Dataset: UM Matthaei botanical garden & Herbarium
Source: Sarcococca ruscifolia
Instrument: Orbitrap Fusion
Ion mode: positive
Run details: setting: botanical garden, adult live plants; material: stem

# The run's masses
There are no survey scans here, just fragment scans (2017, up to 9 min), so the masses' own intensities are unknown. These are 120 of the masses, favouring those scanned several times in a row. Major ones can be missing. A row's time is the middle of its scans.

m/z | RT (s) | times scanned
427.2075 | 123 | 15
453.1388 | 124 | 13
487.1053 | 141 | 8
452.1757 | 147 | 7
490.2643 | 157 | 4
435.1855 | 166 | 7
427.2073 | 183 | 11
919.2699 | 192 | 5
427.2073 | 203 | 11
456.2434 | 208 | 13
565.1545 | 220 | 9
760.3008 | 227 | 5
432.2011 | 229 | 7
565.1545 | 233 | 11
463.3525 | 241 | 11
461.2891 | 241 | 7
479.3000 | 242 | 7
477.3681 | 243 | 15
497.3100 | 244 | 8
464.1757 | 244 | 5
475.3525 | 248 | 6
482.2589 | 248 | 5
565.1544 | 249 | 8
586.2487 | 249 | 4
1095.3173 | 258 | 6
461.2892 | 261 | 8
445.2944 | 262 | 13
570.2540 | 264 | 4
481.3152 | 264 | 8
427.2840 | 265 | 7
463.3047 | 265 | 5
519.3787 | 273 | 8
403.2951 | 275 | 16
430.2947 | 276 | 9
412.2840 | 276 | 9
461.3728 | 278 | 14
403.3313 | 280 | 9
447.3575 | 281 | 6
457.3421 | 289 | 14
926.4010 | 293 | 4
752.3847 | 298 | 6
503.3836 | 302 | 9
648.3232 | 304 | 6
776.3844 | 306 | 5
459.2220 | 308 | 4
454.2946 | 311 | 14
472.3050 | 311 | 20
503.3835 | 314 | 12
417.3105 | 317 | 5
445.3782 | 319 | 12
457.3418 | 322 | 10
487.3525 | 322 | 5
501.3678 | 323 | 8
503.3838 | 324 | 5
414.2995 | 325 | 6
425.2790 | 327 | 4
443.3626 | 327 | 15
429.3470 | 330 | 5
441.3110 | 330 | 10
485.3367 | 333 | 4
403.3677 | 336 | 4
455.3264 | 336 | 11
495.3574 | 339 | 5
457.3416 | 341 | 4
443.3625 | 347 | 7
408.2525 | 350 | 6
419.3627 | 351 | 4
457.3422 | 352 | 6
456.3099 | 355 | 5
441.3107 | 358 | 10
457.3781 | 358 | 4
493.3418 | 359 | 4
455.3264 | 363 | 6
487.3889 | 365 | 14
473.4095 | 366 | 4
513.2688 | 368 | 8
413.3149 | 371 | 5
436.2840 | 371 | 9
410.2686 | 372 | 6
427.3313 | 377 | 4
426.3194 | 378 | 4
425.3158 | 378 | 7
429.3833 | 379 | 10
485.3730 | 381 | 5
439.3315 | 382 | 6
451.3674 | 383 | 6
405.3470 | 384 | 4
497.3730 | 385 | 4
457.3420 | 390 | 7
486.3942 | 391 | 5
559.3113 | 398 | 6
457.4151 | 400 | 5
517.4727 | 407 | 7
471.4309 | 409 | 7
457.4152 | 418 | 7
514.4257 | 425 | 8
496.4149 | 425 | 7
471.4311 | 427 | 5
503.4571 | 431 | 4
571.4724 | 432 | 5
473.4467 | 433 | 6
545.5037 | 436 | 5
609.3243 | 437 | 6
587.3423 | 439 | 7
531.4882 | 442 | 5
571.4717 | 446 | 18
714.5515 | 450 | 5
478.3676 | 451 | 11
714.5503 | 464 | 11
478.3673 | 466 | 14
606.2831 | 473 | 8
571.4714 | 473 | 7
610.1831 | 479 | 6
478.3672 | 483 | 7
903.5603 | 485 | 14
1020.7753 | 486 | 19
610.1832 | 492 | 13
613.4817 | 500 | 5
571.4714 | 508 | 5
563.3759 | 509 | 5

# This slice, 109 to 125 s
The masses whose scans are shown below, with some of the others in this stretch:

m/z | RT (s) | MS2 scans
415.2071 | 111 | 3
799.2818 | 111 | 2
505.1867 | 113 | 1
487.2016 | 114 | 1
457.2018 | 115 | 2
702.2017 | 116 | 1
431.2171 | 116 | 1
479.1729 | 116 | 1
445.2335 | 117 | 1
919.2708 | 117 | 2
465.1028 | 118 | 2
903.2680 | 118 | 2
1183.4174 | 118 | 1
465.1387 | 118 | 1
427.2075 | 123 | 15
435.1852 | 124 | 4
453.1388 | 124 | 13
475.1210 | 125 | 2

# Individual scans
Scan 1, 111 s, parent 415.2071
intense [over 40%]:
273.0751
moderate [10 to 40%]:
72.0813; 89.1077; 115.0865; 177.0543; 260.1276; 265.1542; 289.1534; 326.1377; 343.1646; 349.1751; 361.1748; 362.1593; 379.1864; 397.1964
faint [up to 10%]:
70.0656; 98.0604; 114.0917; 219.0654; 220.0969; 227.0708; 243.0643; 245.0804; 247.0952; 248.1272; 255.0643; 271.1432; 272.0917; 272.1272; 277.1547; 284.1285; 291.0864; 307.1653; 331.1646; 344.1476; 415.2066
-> Ion C19H31N2O8+, likely [M+H]+ of C19H30N2O8; structure open. (p = 0.82).
Assigned peaks:
  70.0656: C4H8N+
  72.0813: C4H10N+
  89.1077: C4H13N2+
  115.0865: C5H11N2O+
  177.0543: C10H9O3+
  227.0708: C14H11O3+
  265.1542: C14H21N2O3+
  271.1432: C16H19N2O2+
  272.1272: C16H18NO3+
  277.1547: C15H21N2O3+
  307.1653: C16H23N2O4+
  326.1377: C19H20NO4+
  331.1646: C18H23N2O4+
  343.1646: C19H23N2O4+
  349.1751: C18H25N2O5+
  361.1748: C19H25N2O5+ (3 H2O lost)
  362.1593: C19H24NO6+ (2 H2O + NH3 lost)
  379.1864: C19H27N2O6+ (2 H2O lost)
  397.1964: C19H29N2O7+ (H2O lost)
  415.2066: C19H31N2O8+ (precursor)

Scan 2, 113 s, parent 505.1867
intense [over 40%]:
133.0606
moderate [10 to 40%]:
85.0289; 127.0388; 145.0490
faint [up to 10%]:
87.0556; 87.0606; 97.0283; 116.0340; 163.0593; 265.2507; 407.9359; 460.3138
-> By mass alone: 127.0388 C6H7O3+, 87.0556 C3H7N2O+. No formula scored well. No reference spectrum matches.

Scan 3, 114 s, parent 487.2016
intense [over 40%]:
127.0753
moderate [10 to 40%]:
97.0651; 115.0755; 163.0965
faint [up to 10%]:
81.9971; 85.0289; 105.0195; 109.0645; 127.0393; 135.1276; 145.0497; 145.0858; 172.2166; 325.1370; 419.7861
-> Best ion formula, uncertain: C19H35O14+. (p = 0.62).
Assigned peaks:
  85.0289: C4H5O2+
  97.0651: C6H9O+
  109.0645: C7H9O+
  115.0755: C6H11O2+
  127.0393: C6H7O3+
  127.0753: C7H11O2+
  145.0497: C6H9O4+
  145.0858: C7H13O3+
  163.0965: C7H15O4+

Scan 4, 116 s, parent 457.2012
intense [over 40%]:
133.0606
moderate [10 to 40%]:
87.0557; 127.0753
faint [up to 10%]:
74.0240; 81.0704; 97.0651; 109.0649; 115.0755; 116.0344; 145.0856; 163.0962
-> By mass alone: 163.0962 C7H15O4+, 145.0856 C7H13O3+, 127.0753 C7H11O2+, 115.0755 C6H11O2+, 97.0651 C6H9O+, 87.0557 C3H7N2O+. No formula scored well. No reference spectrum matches.

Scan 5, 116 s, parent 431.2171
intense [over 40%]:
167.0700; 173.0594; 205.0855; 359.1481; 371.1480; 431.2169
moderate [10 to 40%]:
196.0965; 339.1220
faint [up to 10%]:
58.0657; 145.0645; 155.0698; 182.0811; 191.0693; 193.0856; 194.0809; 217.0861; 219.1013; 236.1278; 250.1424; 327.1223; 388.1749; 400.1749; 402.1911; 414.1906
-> Best ion formula, uncertain: C23H31N2O6+. (p = 0.83).
Assigned peaks:
  145.0645: C10H9O+
  155.0698: C8H11O3+
  167.0700: C9H11O3+
  173.0594: C11H9O2+
  193.0856: C11H13O3+
  194.0809: C10H12NO3+
  196.0965: C10H14NO3+
  205.0855: C12H13O3+
  217.0861: C13H13O3+
  327.1223: C19H19O5+
  339.1220: C20H19O5+
  359.1481: C20H23O6+ (C3H8N2 lost)
  371.1480: C21H23O6+ (C2H8N2 lost)
  388.1749: C21H26NO6+ (C2H5N lost)
  400.1749: C22H26NO6+ (CH5N lost)
  402.1911: C22H28NO6+ (CH3N lost)
  414.1906: C23H28NO6+ (NH3 lost)
  431.2169: C23H31N2O6+ (precursor)

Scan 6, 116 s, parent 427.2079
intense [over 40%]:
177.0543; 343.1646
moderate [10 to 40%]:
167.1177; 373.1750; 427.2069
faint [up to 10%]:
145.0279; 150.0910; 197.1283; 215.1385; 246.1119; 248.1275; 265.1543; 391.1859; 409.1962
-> Ion C20H31N2O8+, likely [M+H]+ of C20H30N2O8; structure open. (p = 0.98).
Assigned peaks:
  167.1177: C9H15N2O+
  177.0543: C10H9O3+
  197.1283: C10H17N2O2+
  246.1119: C14H16NO3+
  248.1275: C14H18NO3+
  265.1543: C14H21N2O3+
  343.1646: C19H23N2O4+
  373.1750: C20H25N2O5+ (3 H2O lost)
  391.1859: C20H27N2O6+ (2 H2O lost)
  409.1962: C20H29N2O7+ (H2O lost)
  427.2069: C20H31N2O8+ (precursor)
Chance of each structure for C20H30N2O8 [M+H]+:
  COc1cc(C=CC(=O)NCCCCNCC(=O)C(O)C(O)C(O)CO)ccc1O (in silico): 0.22
  not listed: 0.78

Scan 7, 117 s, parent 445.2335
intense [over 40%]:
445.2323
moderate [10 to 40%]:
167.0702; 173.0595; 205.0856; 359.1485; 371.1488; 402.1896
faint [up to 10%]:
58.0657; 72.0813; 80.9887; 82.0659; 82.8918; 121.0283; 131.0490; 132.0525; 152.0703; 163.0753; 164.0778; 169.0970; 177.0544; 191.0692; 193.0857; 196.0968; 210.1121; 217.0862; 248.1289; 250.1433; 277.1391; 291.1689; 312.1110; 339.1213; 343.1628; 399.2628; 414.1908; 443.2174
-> Mass differences fit CH5N to 414.1908. By mass alone: 169.0970 C8H13N2O2+, 167.0702 C9H11O3+, 152.0703 C8H10NO2+. No formula scored well. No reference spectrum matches.

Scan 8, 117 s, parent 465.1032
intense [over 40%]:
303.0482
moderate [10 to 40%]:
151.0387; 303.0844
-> The ion is C21H21O12+. This scan alone may not settle the call.

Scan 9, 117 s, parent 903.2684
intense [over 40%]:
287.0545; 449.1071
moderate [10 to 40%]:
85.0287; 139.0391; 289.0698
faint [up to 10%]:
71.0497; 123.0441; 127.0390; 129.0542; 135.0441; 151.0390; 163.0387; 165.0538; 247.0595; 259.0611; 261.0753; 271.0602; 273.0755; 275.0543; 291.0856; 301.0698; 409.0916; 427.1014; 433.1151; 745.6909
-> By mass alone: 139.0391 C7H7O3+, 129.0542 C6H9O3+, 127.0390 C6H7O3+, 123.0441 C7H7O2+, 85.0287 C4H5O2+. No formula scored well. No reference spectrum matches.

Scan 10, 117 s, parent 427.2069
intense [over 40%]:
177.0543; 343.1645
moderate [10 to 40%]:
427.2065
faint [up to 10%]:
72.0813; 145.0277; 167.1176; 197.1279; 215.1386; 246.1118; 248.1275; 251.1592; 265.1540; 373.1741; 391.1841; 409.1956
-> Ion C20H31N2O8+, likely [M+H]+ of C20H30N2O8; structure open. (p = 0.98).
Assigned peaks:
  167.1176: C9H15N2O+
  177.0543: C10H9O3+
  197.1279: C10H17N2O2+
  246.1118: C14H16NO3+
  248.1275: C14H18NO3+
  265.1540: C14H21N2O3+
  343.1645: C19H23N2O4+
  409.1956: C20H29N2O7+ (H2O lost)
  427.2065: C20H31N2O8+ (precursor)
Chance of each structure for C20H30N2O8 [M+H]+:
  COc1cc(C=CC(=O)NCCCCNCC(=O)C(O)C(O)C(O)CO)ccc1O (in silico): 0.22
  not listed: 0.78

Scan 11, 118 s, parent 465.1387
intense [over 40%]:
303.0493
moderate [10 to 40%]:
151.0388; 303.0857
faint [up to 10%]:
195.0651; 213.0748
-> Best ion formula, uncertain: C22H25O11+. (p = 0.61).
Assigned peaks:
  151.0388: C8H7O3+
  303.0493: C15H11O7+
  303.0857: C16H15O6+

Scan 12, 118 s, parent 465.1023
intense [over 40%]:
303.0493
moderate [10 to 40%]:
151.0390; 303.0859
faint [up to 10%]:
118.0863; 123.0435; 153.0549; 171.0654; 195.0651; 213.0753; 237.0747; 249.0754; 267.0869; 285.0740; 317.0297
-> The ion is C21H21O12+. (p = 1.00).
Assigned peaks:
  151.0390: C8H7O3+
  195.0651: C10H11O4+
  213.0753: C10H13O5+
  249.0754: C13H13O5+
  303.0493: C15H11O7+
  303.0859: C16H15O6+

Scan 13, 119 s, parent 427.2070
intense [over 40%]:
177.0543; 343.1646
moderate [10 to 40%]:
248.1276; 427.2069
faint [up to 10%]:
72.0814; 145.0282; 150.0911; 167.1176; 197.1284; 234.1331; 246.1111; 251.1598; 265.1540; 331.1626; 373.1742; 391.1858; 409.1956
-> Ion C20H31N2O8+, likely [M+H]+ of C20H30N2O8; structure open. (p = 0.98).
Assigned peaks:
  72.0814: C4H10N+
  167.1176: C9H15N2O+
  177.0543: C10H9O3+
  248.1276: C14H18NO3+
  251.1598: C10H23N2O5+
  265.1540: C14H21N2O3+
  343.1646: C19H23N2O4+
  391.1858: C20H27N2O6+ (2 H2O lost)
  409.1956: C20H29N2O7+ (H2O lost)
  427.2069: C20H31N2O8+ (precursor)
Chance of each structure for C20H30N2O8 [M+H]+:
  COc1cc(C=CC(=O)NCCCCNCC(=O)C(O)C(O)C(O)CO)ccc1O (in silico): 0.22
  not listed: 0.78

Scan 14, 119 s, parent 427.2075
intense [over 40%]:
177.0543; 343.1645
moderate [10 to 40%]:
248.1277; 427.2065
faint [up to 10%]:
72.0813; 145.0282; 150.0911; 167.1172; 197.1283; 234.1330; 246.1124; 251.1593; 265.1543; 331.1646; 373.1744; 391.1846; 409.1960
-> Ion C20H31N2O8+, likely [M+H]+ of C20H30N2O8; structure open. (p = 0.91).
Assigned peaks:
  72.0813: C4H10N+
  145.0282: C9H5O2+
  167.1172: C9H15N2O+
  177.0543: C10H9O3+
  248.1277: C14H18NO3+
  251.1593: C10H23N2O5+
  265.1543: C14H21N2O3+
  343.1645: C19H23N2O4+
  409.1960: C20H29N2O7+ (H2O lost)
  427.2065: C20H31N2O8+ (precursor)
Chance of each structure for C20H30N2O8 [M+H]+:
  COc1cc(C=CC(=O)NCCCCNCC(=O)C(O)C(O)C(O)CO)ccc1O (in silico): 0.21
  not listed: 0.79

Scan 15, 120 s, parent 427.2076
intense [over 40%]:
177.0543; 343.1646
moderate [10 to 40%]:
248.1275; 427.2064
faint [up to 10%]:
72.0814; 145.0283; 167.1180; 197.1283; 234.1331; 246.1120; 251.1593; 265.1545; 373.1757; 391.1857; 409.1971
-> Ion C20H31N2O8+, likely [M+H]+ of C20H30N2O8; structure open. (p = 0.97).
Assigned peaks:
  72.0814: C4H10N+
  167.1180: C9H15N2O+
  177.0543: C10H9O3+
  248.1275: C14H18NO3+
  251.1593: C10H23N2O5+
  265.1545: C14H21N2O3+
  343.1646: C19H23N2O4+
  373.1757: C20H25N2O5+ (3 H2O lost)
  391.1857: C20H27N2O6+ (2 H2O lost)
  409.1971: C20H29N2O7+ (H2O lost)
  427.2064: C20H31N2O8+ (precursor)
Chance of each structure for C20H30N2O8 [M+H]+:
  COc1cc(C=CC(=O)NCCCCNCC(=O)C(O)C(O)C(O)CO)ccc1O (in silico): 0.22
  not listed: 0.78

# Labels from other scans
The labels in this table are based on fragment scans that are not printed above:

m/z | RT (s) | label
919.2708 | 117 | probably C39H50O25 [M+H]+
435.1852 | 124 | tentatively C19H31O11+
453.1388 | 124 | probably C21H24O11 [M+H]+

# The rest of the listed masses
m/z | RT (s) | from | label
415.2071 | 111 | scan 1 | probably C19H30N2O8 [M+H]+
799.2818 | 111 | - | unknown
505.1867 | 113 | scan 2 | unknown
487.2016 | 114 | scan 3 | tentatively C19H35O14+
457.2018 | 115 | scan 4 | unknown
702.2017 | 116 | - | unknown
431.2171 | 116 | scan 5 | tentatively C23H31N2O6+
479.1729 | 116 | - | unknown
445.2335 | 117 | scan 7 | unknown
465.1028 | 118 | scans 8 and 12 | probably C21H21O12+
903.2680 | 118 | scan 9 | unknown
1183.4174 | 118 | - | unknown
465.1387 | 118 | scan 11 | tentatively C22H25O11+
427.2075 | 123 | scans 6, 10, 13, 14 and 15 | probably C20H30N2O8 [M+H]+
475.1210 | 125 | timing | probably [M+Na]+ of the molecule that gives 453.1388 (C21H24O11)

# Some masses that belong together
- At 124 s, 2 masses probably come from one molecule, C21H24O11: 453.1388 [M+H]+ and 475.1210 [M+Na]+.